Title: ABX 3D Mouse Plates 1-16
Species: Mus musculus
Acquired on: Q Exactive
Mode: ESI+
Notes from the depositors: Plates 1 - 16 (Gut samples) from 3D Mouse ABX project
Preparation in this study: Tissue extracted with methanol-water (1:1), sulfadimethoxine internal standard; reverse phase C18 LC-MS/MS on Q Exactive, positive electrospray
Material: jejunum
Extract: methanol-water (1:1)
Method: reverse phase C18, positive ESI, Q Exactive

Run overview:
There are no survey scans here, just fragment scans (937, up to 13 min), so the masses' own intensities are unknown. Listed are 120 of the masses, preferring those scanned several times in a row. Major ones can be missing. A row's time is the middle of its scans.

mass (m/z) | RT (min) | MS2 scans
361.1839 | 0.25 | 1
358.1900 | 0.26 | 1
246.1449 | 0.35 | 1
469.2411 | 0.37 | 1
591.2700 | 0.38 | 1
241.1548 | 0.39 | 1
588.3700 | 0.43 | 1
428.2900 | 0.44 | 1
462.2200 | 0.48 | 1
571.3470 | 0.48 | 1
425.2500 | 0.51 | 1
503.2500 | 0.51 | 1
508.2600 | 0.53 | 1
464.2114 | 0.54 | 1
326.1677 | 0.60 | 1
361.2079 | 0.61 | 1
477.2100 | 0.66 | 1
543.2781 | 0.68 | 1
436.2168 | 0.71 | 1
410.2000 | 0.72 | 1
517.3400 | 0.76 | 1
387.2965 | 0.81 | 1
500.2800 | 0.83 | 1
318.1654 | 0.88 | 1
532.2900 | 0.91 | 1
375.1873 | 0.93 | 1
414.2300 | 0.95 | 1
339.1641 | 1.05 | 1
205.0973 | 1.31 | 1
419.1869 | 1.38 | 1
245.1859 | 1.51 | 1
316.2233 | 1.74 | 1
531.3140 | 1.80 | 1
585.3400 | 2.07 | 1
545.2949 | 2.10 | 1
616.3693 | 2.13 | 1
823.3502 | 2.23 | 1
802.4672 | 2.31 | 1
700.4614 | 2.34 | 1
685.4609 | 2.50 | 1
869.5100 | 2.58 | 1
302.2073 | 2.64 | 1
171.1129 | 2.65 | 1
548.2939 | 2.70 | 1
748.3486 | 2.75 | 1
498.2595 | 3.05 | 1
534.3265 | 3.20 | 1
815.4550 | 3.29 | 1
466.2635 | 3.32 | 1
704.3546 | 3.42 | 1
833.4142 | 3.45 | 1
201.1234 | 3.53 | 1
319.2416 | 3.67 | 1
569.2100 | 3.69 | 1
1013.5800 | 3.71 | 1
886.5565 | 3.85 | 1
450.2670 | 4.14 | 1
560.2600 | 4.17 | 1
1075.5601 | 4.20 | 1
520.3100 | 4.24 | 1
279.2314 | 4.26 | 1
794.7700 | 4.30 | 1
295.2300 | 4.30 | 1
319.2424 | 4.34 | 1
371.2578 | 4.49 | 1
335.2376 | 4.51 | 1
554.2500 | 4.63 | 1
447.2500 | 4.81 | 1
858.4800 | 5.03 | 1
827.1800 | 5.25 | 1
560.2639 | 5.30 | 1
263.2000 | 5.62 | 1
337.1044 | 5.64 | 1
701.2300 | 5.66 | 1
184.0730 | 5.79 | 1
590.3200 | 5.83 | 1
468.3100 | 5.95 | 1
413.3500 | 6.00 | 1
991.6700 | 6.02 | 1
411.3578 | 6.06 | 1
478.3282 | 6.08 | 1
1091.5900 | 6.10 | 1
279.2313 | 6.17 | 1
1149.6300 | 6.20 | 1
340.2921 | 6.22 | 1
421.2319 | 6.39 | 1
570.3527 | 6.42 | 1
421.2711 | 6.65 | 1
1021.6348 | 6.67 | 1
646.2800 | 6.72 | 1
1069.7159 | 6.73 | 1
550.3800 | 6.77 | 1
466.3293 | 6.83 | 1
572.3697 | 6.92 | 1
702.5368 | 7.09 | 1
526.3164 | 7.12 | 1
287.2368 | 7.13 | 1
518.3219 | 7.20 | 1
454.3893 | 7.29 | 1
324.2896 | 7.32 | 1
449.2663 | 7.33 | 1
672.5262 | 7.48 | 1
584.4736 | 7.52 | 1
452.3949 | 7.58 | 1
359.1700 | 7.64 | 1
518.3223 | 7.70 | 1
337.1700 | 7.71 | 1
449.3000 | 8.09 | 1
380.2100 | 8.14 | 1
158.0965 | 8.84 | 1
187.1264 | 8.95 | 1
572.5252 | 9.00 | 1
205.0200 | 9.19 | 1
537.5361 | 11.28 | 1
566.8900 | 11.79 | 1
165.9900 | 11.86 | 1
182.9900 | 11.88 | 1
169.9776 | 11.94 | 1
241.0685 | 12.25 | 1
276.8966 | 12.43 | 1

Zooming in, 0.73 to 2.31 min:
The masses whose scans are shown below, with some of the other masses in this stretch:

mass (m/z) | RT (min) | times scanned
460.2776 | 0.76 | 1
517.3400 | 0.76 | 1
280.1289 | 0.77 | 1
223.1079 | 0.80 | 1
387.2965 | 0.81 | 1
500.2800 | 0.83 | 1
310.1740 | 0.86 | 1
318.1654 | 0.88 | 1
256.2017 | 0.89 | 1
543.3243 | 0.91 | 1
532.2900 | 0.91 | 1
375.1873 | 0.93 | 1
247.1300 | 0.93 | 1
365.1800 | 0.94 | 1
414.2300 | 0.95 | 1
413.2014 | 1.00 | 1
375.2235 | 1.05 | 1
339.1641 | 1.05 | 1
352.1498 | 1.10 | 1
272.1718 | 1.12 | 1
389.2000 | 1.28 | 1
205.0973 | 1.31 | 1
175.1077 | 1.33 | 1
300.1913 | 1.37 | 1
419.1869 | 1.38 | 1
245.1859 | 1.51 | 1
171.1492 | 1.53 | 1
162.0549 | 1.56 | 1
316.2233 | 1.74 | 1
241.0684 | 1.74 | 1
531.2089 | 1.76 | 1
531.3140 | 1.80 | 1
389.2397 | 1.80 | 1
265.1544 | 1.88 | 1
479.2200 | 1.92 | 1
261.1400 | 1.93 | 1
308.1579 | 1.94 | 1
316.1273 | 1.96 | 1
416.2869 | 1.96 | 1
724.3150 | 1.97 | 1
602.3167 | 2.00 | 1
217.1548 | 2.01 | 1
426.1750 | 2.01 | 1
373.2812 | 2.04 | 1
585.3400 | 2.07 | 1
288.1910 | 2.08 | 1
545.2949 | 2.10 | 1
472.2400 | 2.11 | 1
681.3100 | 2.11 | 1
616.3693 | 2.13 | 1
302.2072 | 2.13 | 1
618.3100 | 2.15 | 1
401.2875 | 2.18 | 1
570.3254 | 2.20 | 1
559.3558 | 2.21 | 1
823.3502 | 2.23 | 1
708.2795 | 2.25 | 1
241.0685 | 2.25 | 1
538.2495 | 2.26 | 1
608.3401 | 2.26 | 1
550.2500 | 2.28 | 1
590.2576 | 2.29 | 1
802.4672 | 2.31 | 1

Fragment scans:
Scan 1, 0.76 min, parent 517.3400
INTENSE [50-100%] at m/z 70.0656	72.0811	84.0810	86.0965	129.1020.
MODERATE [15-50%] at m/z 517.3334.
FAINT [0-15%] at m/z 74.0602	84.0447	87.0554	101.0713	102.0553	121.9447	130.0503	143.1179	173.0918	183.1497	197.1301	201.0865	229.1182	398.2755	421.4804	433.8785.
Fragments with one fitting formula: 173.0918 C7H13N2O3+, 143.1179 C7H15N2O+, 130.0503 C5H8NO3+, 102.0553 C4H8NO2+, 101.0713 C4H9N2O+, 87.0554 C3H7N2O+, 86.0965 C5H12N+, 84.0810 C5H10N+, 84.0447 C4H6NO+, 74.0602 C3H8NO+, 72.0811 C4H10N+, 70.0656 C4H8N+. Commonly read as 86.0965 (leucine or isoleucine immonium), 84.0810 (lysine or pipecolate immonium), 70.0656 (proline immonium), though other structures fit. No confident formula. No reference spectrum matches.

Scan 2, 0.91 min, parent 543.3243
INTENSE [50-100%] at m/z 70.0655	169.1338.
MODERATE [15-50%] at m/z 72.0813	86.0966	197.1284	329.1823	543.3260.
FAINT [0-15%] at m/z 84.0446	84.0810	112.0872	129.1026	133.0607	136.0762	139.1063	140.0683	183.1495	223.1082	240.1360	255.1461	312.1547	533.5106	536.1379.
Likely formula C23H42N8O7 ([M+H]+, ion C23H43N8O7+). This scan alone may not settle the call. Confidence 0.83.
Peak formulas, by exact mass: 543.3260 precursor; 329.1823 C14H25N4O5+; 312.1547 C14H22N3O5+; 255.1461 C11H19N4O3+; 223.1082 C11H15N2O3+; 197.1284 C10H17N2O2+; 183.1495 C10H19N2O+; 169.1338 C9H17N2O+; 136.0762 C8H10NO+; 133.0607 C4H9N2O3+; 112.0872 C5H10N3+; 86.0966 C5H12N+; 84.0810 C5H10N+; 84.0446 C4H6NO+; 72.0813 C4H10N+; 70.0655 C4H8N+

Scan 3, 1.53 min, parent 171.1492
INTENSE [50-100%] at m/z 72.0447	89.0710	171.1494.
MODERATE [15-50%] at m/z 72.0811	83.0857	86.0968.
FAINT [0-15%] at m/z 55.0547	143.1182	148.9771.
Likely formula C9H18N2O ([M+H]+, ion C9H19N2O+). Confidence 0.98.
Peak formulas, by exact mass: 171.1494 precursor; 89.0710 C3H9N2O+ loss of C6H10; 86.0968 C5H12N+ loss of C4H7NO; 83.0857 C6H11+ loss of C3H8N2O; 72.0811 C4H10N+ loss of C5H9NO; 72.0447 C3H6NO+ loss of C6H13N; 55.0547 C4H7+
Structure candidates for C9H18N2O [M+H]+, most likely first: 0.17 3-Cyclohexyl-1,1-dimethylurea, CN(C)C(=O)NC1CCCCC1; 0.83 none of these

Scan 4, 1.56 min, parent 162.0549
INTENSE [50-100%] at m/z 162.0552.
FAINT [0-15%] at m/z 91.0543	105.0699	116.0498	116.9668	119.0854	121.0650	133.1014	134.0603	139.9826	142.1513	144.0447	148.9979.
Likely formula C9H7NO2 ([M+H]+, ion C9H8NO2+). Confidence 0.98.
Peak formulas, by exact mass: 162.0552 precursor; 144.0447 C9H6NO+ loss of H2O; 134.0603 C8H8NO+ loss of CO; 116.0498 C8H6N+ loss of CH2O2; 91.0543 C7H7+ loss of C2HNO2
Structure candidates for C9H7NO2 [M+H]+, most likely first: 0.12 3-hydroxy-1H-quinolin-2-one, O=c1[nH]c2ccccc2cc1O; 0.07 2,8-Quinolinediol, O=c1ccc2cccc(O)c2[nH]1; 0.06 quinoline-2,6-diol, Oc1ccc2nc(O)ccc2c1; 0.05 2,4-Quinolinediol, Oc1cc(O)c2ccccc2n1; 0.70 none of these

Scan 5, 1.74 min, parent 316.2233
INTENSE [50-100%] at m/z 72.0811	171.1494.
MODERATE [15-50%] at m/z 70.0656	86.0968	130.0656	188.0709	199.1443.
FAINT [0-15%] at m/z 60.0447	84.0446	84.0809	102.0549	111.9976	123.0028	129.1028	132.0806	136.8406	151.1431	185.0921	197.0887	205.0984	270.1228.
Likely formula C15H29N3O4 ([M+H]+, ion C15H30N3O4+). Confidence 0.97.
Peak formulas, by exact mass: 199.1443 C10H19N2O2+; 185.0921 C8H13N2O3+; 171.1494 C9H19N2O+; 132.0806 C9H10N+; 130.0656 C9H8N+; 102.0549 C4H8NO2+; 86.0968 C5H12N+; 84.0809 C5H10N+; 84.0446 C4H6NO+; 72.0811 C4H10N+; 70.0656 C4H8N+
Structure candidates for C15H29N3O4 [M+H]+, most likely first: 0.25 CC(C)C(N)C(=O)NC(C(=O)NC(C(=O)O)C(C)C)C(C)C; 0.75 none of these

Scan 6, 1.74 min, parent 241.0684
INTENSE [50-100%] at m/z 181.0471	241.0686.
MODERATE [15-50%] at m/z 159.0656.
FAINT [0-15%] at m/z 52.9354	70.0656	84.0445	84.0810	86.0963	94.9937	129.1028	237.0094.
Best structure, with high confidence: triacetin, CC(=O)OCC(COC(C)=O)OC(C)=O (C9H14O6, [M+Na]+). Confidence 0.92. Class: Glycerolipids.
Peak formulas, by exact mass: 241.0686 precursor; 181.0471 C7H10NaO4+ loss of C2H4O2; 159.0656 C7H11O4+ loss of C2H3NaO2
Structure candidates for C9H14O6 [M+Na]+, most likely first: 0.92 triacetin, CC(=O)OCC(COC(C)=O)OC(C)=O; 0.08 none of these

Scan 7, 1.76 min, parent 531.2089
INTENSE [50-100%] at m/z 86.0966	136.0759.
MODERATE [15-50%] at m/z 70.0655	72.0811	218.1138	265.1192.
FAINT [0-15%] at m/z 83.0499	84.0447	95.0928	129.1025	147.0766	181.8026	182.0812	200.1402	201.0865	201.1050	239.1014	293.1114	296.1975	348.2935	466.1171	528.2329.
Likely formula C25H30N4O9 ([M+H]+, ion C25H31N4O9+). Confidence 0.96.
Peak formulas, by exact mass: 296.1975 C15H26N3O3+; 265.1192 C13H17N2O4+; 218.1138 C8H16N3O4+; 201.0865 C8H13N2O4+; 200.1402 C9H18N3O2+; 182.0812 C9H12NO3+; 147.0766 C5H11N2O3+; 136.0759 C8H10NO+; 86.0966 C5H12N+; 84.0447 C4H6NO+; 83.0499 C5H7O+; 72.0811 C4H10N+; 70.0655 C4H8N+
Structure candidates for C25H30N4O9 [M+H]+, most likely first: 0.21 NC(Cc1ccc(O)cc1)C(=O)NC(CCC(=O)O)C(=O)NCC(=O)NC(Cc1ccc(O)cc1)C(=O)O (in silico); 0.79 none of these

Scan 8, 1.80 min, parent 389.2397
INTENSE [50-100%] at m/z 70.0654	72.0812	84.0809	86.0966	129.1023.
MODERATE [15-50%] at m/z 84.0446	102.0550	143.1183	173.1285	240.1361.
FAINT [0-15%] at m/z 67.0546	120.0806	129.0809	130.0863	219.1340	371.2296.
Likely formula C17H32N4O6 ([M+H]+, ion C17H33N4O6+). Confidence 0.86.
Peak formulas, by exact mass: 371.2296 C17H31N4O5+ loss of H2O; 240.1361 C13H20O4+•; 219.1340 C9H19N2O4+; 173.1285 C8H17N2O2+; 143.1183 C7H15N2O+; 130.0863 C6H12NO2+; 120.0806 C8H10N+; 102.0550 C4H8NO2+; 86.0966 C5H12N+; 84.0809 C5H10N+; 84.0446 C4H6NO+; 72.0812 C4H10N+; 70.0654 C4H8N+; 67.0546 C5H7+

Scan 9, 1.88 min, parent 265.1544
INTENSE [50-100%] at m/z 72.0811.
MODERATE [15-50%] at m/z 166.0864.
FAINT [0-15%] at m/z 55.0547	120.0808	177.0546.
Neutral formula C14H20N2O3 ([M+H]+); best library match Valylphenylalanine, SMILES CC(C)C(N)C(=O)NC(Cc1ccccc1)C(=O)O. (Carboxylic acids and derivatives).
Peak formulas, by exact mass: 166.0864 C9H12NO2+ (*NC(Cc1ccccc1)C(=O)O); 120.0808 C8H10N+ phenylalanine immonium; 72.0811 C4H10N+ valine immonium; 55.0547 C4H7+

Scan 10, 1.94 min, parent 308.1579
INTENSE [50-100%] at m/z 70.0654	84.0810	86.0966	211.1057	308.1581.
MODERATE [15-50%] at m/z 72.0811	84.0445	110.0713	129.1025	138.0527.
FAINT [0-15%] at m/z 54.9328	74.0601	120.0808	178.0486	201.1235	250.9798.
Likely formula C13H23N3O4 ([M+Na]+, ion C13H23N3NaO4+). Confidence 0.94.
Peak formulas, by exact mass: 308.1581 precursor; 211.1057 C8H16N2NaO3+ loss of C5H7NO; 201.1235 C9H17N2O3+; 178.0486 C7H9NNaO3+; 138.0527 C5H9NNaO2+; 120.0808 C8H10N+; 110.0713 C5H8N3+; 86.0966 C5H12N+; 84.0810 C5H10N+; 84.0445 C4H6NO+; 74.0601 C3H8NO+; 72.0811 C4H10N+; 70.0654 C4H8N+

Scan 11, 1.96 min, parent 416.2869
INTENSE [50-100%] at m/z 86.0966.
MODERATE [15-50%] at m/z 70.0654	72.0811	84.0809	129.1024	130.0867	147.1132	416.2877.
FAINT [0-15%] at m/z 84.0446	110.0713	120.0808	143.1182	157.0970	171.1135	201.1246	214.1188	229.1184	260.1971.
Likely formula C19H37N5O5 ([M+H]+, ion C19H38N5O5+). Confidence 0.98. Class: Polypeptides.
Peak formulas, by exact mass: 416.2877 precursor; 260.1971 C12H26N3O3+; 214.1188 C9H16N3O3+; 157.0970 C7H13N2O2+; 147.1132 C6H15N2O2+; 143.1182 C7H15N2O+; 130.0867 C6H12NO2+; 120.0808 C8H10N+; 110.0713 C5H8N3+; 86.0966 C5H12N+; 84.0809 C5H10N+; 84.0446 C4H6NO+; 72.0811 C4H10N+; 70.0654 C4H8N+

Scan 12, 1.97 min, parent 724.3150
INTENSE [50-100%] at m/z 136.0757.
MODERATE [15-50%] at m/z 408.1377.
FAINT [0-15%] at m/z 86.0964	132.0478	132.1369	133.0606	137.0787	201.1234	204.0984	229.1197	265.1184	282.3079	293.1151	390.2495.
Likely formula C31H45N7O13 ([M+H]+, ion C31H46N7O13+). Confidence 0.96.
Peak formulas, by exact mass: 293.1151 C15H13N6O+; 265.1184 C13H17N2O4+; 229.1197 C11H13N6+; 201.1234 C9H17N2O3+; 136.0757 C8H10NO+; 133.0606 C4H9N2O3+; 86.0964 C5H12N+

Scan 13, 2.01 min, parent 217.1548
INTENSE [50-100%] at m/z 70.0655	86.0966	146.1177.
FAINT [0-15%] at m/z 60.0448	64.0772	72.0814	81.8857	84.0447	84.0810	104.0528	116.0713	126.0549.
Likely formula C10H20N2O3 ([M+H]+, ion C10H21N2O3+). Confidence 0.93. Class: Carboxylic acids and derivatives.
Peak formulas, by exact mass: 146.1177 C7H16NO2+ loss of C3H5NO; 116.0713 C5H10NO2+; 86.0966 C5H12N+; 84.0810 C5H10N+; 84.0447 C4H6NO+; 72.0814 C4H10N+; 70.0655 C4H8N+; 60.0448 C2H6NO+

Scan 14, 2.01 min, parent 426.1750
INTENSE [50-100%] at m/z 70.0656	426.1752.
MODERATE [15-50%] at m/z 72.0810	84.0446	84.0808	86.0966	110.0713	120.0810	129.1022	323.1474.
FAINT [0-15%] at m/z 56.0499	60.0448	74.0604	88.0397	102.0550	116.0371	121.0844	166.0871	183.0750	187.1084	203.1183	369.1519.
Likely formula C19H25N5O5 ([M+Na]+, ion C19H25N5NaO5+). Confidence 0.91. Class: Polypeptides.
Peak formulas, by exact mass: 426.1752 precursor; 323.1474 C16H20N4NaO2+; 203.1183 C12H15N2O+; 187.1084 C8H15N2O3+; 183.0750 C6H12N2NaO3+; 166.0871 C9H12NO2+; 120.0810 C8H10N+; 110.0713 C5H8N3+; 102.0550 C4H8NO2+; 88.0397 C3H6NO2+; 86.0966 C5H12N+; 84.0808 C5H10N+; 84.0446 C4H6NO+; 74.0604 C3H8NO+; 72.0810 C4H10N+; 70.0656 C4H8N+; 60.0448 C2H6NO+; 56.0499 C3H6N+
Structure candidates for C19H25N5O5 [M+Na]+, most likely first: 0.21 CC(N)C(=O)NC(C)C(=O)NC(Cc1c[nH]c2ccccc12)C(=O)NCC(=O)O (in silico); 0.79 none of these

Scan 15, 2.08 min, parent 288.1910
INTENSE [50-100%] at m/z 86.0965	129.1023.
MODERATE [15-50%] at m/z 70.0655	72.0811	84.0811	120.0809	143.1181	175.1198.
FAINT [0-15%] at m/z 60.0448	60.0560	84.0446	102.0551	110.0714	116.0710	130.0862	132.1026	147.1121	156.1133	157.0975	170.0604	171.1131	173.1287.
Likely formula C13H25N3O4 ([M+H]+, ion C13H26N3O4+). Confidence 0.98.
Peak formulas, by exact mass: 173.1287 C8H17N2O2+; 171.1131 C8H15N2O2+; 157.0975 C7H13N2O2+; 143.1181 C7H15N2O+; 130.0862 C6H12NO2+; 120.0809 C8H10N+; 110.0714 C5H8N3+; 102.0551 C4H8NO2+; 86.0965 C5H12N+; 84.0811 C5H10N+; 84.0446 C4H6NO+; 72.0811 C4H10N+; 70.0655 C4H8N+
Structure candidates for C13H25N3O4 [M+H]+, most likely first: 0.07 Gly-Ile-Val, CCC(C)C(NC(=O)CN)C(=O)NC(C(=O)O)C(C)C; 0.06 Gly-Val-Ile, CCC(C)C(NC(=O)C(NC(=O)CN)C(C)C)C(=O)O; 0.87 none of these

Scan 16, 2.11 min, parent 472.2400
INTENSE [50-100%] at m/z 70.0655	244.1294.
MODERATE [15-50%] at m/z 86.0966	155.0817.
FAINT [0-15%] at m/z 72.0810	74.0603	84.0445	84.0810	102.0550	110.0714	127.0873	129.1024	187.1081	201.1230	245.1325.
Ion formula C20H34N5O8+; adduct and structure open. Confidence 0.95.
Peak formulas, by exact mass: 244.1294 C10H18N3O4+; 201.1230 C9H17N2O3+; 155.0817 C7H11N2O2+; 127.0873 C6H11N2O+; 110.0714 C5H8N3+; 86.0966 C5H12N+; 84.0810 C5H10N+; 84.0445 C4H6NO+; 72.0810 C4H10N+; 70.0655 C4H8N+

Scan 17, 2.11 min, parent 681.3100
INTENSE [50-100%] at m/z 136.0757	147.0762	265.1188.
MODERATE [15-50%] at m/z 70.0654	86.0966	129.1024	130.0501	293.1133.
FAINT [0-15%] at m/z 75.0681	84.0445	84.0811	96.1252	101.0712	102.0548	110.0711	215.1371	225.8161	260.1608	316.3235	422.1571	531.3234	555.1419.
Likely formula C30H44N6O12 ([M+H]+, ion C30H45N6O12+). Confidence 0.91.
Peak formulas, by exact mass: 422.1571 C19H24N3O8+; 293.1133 C14H17N2O5+; 260.1608 C11H22N3O4+; 147.0762 C5H11N2O3+; 136.0757 C8H10NO+; 130.0501 C5H8NO3+; 110.0711 C5H8N3+; 102.0548 C4H8NO2+; 101.0712 C4H9N2O+; 86.0966 C5H12N+; 84.0811 C5H10N+; 84.0445 C4H6NO+; 70.0654 C4H8N+

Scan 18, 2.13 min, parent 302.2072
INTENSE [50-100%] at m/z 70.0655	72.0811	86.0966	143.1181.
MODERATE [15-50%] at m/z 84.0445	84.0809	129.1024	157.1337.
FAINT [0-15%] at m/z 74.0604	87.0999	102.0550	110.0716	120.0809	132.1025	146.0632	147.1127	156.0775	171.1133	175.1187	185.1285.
Likely formula C14H27N3O4 ([M+H]+, ion C14H28N3O4+). Confidence 0.99.
Peak formulas, by exact mass: 185.1285 C9H17N2O2+; 171.1133 C8H15N2O2+; 157.1337 C8H17N2O+; 156.0775 C6H10N3O2+; 143.1181 C7H15N2O+; 120.0809 C8H10N+; 110.0716 C5H8N3+; 86.0966 C5H12N+; 84.0809 C5H10N+; 84.0445 C4H6NO+; 72.0811 C4H10N+; 70.0655 C4H8N+
Structure candidates for C14H27N3O4 [M+H]+, most likely first: 0.08 Ala-Ile-Val, CCC(C)C(NC(=O)C(C)N)C(=O)NC(C(=O)O)C(C)C; 0.07 Ala-Val-Ile, CCC(C)C(NC(=O)C(NC(=O)C(C)N)C(C)C)C(=O)O; 0.85 none of these

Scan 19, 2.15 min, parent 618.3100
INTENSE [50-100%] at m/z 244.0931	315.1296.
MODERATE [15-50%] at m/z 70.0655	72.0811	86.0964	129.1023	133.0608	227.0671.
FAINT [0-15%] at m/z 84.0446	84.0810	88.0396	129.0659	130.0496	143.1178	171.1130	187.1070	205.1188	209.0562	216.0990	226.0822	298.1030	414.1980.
Likely formula C25H43N7O11 ([M+H]+, ion C25H44N7O11+). Confidence 0.90. Class: Carboxylic acids and derivatives.
Peak formulas, by exact mass: 298.1030 C12H16N3O6+; 244.0931 C9H14N3O5+; 226.0822 C9H12N3O4+; 205.1188 C8H17N2O4+; 187.1070 C8H15N2O3+; 171.1130 C8H15N2O2+; 143.1178 C7H15N2O+; 133.0608 C4H9N2O3+; 129.0659 C5H9N2O2+; 88.0396 C3H6NO2+; 86.0964 C5H12N+; 84.0810 C5H10N+; 84.0446 C4H6NO+; 72.0811 C4H10N+; 70.0655 C4H8N+
Structure candidates for C25H43N7O11 [M+H]+, most likely first: 0.15 CC(NC(=O)C(CCC(N)=O)NC(=O)C(N)CC(=O)O)C(=O)NC(C(=O)NC(CO)C(=O)NC(C(=O)O)C(C)C)C(C)C (in silico); 0.85 none of these

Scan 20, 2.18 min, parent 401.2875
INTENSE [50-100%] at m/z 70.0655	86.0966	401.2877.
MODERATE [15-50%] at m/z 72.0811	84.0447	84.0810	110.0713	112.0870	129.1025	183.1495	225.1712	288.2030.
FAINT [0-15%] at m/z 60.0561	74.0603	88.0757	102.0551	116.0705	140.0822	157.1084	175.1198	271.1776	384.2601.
Likely formula C18H36N6O4 ([M+H]+, ion C18H37N6O4+). Confidence 0.97. Class: Polypeptides.
Peak formulas, by exact mass: 401.2877 precursor; 384.2601 C18H34N5O4+ loss of NH3; 288.2030 C12H26N5O3+; 271.1776 C12H23N4O3+; 225.1712 C11H21N4O+; 183.1495 C10H19N2O+; 175.1198 C6H15N4O2+; 157.1084 C6H13N4O+; 140.0822 C6H10N3O+; 116.0705 C5H10NO2+; 112.0870 C5H10N3+; 110.0713 C5H8N3+; 102.0551 C4H8NO2+; 88.0757 C4H10NO+; 86.0966 C5H12N+; 84.0810 C5H10N+; 84.0447 C4H6NO+; 74.0603 C3H8NO+; 72.0811 C4H10N+; 70.0655 C4H8N+
Structure candidates for C18H36N6O4 [M+H]+, most likely first: 0.08 Arg-Ile-Ile, CCC(C)C(NC(=O)C(NC(=O)C(N)CCCN=C(N)N)C(C)CC)C(=O)O; 0.04 Arg-Ile-Leu, CCC(C)C(NC(=O)C(N)CCCN=C(N)N)C(=O)NC(CC(C)C)C(=O)O; 0.04 Arg-Leu-Ile, CCC(C)C(NC(=O)C(CC(C)C)NC(=O)C(N)CCCN=C(N)N)C(=O)O; 0.84 none of these

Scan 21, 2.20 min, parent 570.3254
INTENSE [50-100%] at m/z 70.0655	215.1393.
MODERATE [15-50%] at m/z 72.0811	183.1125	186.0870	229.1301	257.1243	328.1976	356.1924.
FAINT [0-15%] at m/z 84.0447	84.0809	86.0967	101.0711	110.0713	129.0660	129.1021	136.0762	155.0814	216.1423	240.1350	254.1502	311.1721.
Likely formula C25H43N7O8 ([M+H]+, ion C25H44N7O8+). Confidence 0.93. Class: Polypeptides.
Peak formulas, by exact mass: 356.1924 C15H26N5O5+; 311.1721 C14H23N4O4+; 254.1502 C12H20N3O3+; 240.1350 C11H18N3O3+; 229.1301 C9H17N4O3+; 215.1393 C10H19N2O3+; 186.0870 C7H12N3O3+; 183.1125 C9H15N2O2+; 155.0814 C7H11N2O2+; 136.0762 C8H10NO+; 129.0660 C5H9N2O2+; 110.0713 C5H8N3+; 101.0711 C4H9N2O+; 86.0967 C5H12N+; 84.0809 C5H10N+; 84.0447 C4H6NO+; 72.0811 C4H10N+; 70.0655 C4H8N+
Structure candidates for C25H43N7O8 [M+H]+, most likely first: 0.07 CC(N)C(=O)NCC(=O)NCC(=O)NC(C)C(=O)NC(C(=O)N1CCCC1C(=O)NC(C(=O)O)C(C)C)C(C)C (in silico); 0.03 CC(NC(=O)CN)C(=O)NCC(=O)NC(C)C(=O)NC(C(=O)N1CCCC1C(=O)NC(C(=O)O)C(C)C)C(C)C (in silico); 0.90 none of these

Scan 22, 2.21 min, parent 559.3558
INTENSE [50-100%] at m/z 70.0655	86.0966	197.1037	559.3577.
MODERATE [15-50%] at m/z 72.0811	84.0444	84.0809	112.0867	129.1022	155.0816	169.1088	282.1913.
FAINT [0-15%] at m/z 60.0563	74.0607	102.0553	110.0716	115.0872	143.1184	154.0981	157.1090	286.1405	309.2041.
Likely formula C24H46N8O7 ([M+H]+, ion C24H47N8O7+). Confidence 0.98.
Peak formulas, by exact mass: 559.3577 precursor; 309.2041 C14H25N6O2+; 282.1913 C12H28NO6+; 197.1037 C8H13N4O2+; 169.1088 C7H13N4O+; 157.1090 C6H13N4O+; 155.0816 C7H11N2O2+; 154.0981 C7H12N3O+; 143.1184 C7H15N2O+; 115.0872 C5H11N2O+; 112.0867 C5H10N3+; 110.0716 C5H8N3+; 102.0553 C4H8NO2+; 86.0966 C5H12N+; 84.0809 C5H10N+; 84.0444 C4H6NO+; 74.0607 C3H8NO+; 72.0811 C4H10N+; 70.0655 C4H8N+
Structure candidates for C24H46N8O7 [M+H]+, most likely first: 0.06 CC(C)CC(NC(=O)CNC(=O)C(N)CCCNC(=N)N)C(=O)NC(CC(C)C)C(=O)NC(C(=O)O)C(C)O (in silico); 0.04 CCC(C)C(NC(=O)CNC(=O)C(N)CCCNC(=N)N)C(=O)NC(C(=O)NC(C(=O)O)C(C)O)C(C)CC (in silico); 0.90 none of these

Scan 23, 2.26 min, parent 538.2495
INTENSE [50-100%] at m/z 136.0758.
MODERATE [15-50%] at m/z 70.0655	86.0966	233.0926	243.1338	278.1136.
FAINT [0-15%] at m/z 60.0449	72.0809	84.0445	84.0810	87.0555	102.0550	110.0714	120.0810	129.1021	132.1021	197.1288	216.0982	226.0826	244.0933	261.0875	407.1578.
Likely formula C24H35N5O9 ([M+H]+, ion C24H36N5O9+). Confidence 0.98. Class: Polypeptides.
Peak formulas, by exact mass: 278.1136 C13H16N3O4+; 261.0875 C13H13N2O4+; 244.0933 C9H14N3O5+; 243.1338 C11H19N2O4+; 233.0926 C12H13N2O3+; 226.0826 C9H12N3O4+; 216.0982 C8H14N3O4+; 197.1288 C10H17N2O2+; 136.0758 C8H10NO+; 132.1021 C6H14NO2+; 120.0810 C8H10N+; 110.0714 C5H8N3+; 102.0550 C4H8NO2+; 87.0555 C3H7N2O+; 86.0966 C5H12N+; 84.0810 C5H10N+; 84.0445 C4H6NO+; 72.0809 C4H10N+; 70.0655 C4H8N+; 60.0449 C2H6NO+
Structure candidates for C24H35N5O9 [M+H]+, most likely first: 0.07 CC(C)CC(NC(=O)C(CCC(=O)O)NC(=O)C(CC(N)=O)NC(=O)C(N)Cc1ccc(O)cc1)C(=O)O (in silico); 0.07 CCC(C)C(NC(=O)C(CCC(=O)O)NC(=O)C(CC(N)=O)NC(=O)C(N)Cc1ccc(O)cc1)C(=O)O (in silico); 0.86 none of these

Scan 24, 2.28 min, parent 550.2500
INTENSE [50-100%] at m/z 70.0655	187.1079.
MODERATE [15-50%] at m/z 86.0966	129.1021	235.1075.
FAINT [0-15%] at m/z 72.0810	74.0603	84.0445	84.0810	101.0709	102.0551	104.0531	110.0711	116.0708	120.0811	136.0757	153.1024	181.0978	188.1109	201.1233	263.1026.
Ion formula C25H36N5O9+; adduct and structure open. Confidence 0.93.
Peak formulas, by exact mass: 263.1026 C13H15N2O4+; 235.1075 C12H15N2O3+; 187.1079 C8H15N2O3+; 181.0978 C9H13N2O2+; 153.1024 C8H13N2O+; 136.0757 C8H10NO+; 120.0811 C8H10N+; 116.0708 C5H10NO2+; 110.0711 C5H8N3+; 102.0551 C4H8NO2+; 86.0966 C5H12N+; 84.0810 C5H10N+; 84.0445 C4H6NO+; 74.0603 C3H8NO+; 72.0810 C4H10N+; 70.0655 C4H8N+

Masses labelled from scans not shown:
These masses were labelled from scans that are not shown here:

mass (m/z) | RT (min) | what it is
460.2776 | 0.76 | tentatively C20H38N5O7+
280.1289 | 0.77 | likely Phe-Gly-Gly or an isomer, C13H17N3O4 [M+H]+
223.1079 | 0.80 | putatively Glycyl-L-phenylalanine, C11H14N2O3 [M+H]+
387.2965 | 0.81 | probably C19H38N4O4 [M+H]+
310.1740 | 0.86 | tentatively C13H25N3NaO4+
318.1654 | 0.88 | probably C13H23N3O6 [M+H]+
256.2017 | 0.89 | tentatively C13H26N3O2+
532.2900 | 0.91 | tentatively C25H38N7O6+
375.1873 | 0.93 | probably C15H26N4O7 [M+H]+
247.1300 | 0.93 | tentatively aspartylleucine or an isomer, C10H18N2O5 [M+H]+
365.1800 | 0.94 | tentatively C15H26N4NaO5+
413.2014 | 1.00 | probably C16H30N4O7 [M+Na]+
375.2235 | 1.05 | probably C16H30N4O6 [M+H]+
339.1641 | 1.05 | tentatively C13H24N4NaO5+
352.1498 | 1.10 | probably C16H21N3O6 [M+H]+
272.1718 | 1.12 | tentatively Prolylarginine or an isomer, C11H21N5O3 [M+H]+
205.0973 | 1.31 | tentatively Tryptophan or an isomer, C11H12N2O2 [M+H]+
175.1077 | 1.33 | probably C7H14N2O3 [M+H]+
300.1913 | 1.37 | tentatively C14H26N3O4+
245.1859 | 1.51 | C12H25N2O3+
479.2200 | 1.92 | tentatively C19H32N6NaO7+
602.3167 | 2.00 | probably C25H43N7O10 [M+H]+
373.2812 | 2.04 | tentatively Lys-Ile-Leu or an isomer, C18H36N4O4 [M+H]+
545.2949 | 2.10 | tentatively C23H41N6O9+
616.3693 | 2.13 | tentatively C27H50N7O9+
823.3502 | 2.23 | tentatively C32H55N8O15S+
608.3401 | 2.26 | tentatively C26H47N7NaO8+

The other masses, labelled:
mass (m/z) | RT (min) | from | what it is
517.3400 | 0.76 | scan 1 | unlabelled
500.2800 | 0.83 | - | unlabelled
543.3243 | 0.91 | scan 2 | probably C23H42N8O7 [M+H]+
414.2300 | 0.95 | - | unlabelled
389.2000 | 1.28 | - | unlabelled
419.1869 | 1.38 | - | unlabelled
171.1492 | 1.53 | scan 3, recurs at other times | probably C9H18N2O [M+H]+ (perhaps background, or a peak's tail)
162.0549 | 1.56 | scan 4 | probably C9H7NO2 [M+H]+
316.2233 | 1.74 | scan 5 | probably C15H29N3O4 [M+H]+
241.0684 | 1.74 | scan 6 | triacetin, C9H14O6 [M+Na]+
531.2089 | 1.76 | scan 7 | probably C25H30N4O9 [M+H]+
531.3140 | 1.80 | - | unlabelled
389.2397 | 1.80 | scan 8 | probably C17H32N4O6 [M+H]+
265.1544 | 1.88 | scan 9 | putatively Valylphenylalanine, C14H20N2O3 [M+H]+
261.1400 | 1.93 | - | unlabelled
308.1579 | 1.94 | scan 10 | probably C13H23N3O4 [M+Na]+
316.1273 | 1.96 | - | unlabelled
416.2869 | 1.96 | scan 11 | probably C19H37N5O5 [M+H]+
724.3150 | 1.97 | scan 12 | probably C31H45N7O13 [M+H]+
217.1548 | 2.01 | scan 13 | probably C10H20N2O3 [M+H]+
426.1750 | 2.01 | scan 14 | probably C19H25N5O5 [M+Na]+
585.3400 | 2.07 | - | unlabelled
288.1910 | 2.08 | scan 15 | probably C13H25N3O4 [M+H]+
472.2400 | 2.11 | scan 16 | C20H34N5O8+
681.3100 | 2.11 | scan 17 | probably C30H44N6O12 [M+H]+
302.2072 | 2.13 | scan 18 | probably C14H27N3O4 [M+H]+
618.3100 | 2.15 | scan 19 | probably C25H43N7O11 [M+H]+
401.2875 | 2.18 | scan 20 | probably C18H36N6O4 [M+H]+
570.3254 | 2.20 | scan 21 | probably C25H43N7O8 [M+H]+
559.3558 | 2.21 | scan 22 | probably C24H46N8O7 [M+H]+
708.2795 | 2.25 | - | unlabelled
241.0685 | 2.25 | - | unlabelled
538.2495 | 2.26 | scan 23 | probably C24H35N5O9 [M+H]+
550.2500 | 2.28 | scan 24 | C25H36N5O9+
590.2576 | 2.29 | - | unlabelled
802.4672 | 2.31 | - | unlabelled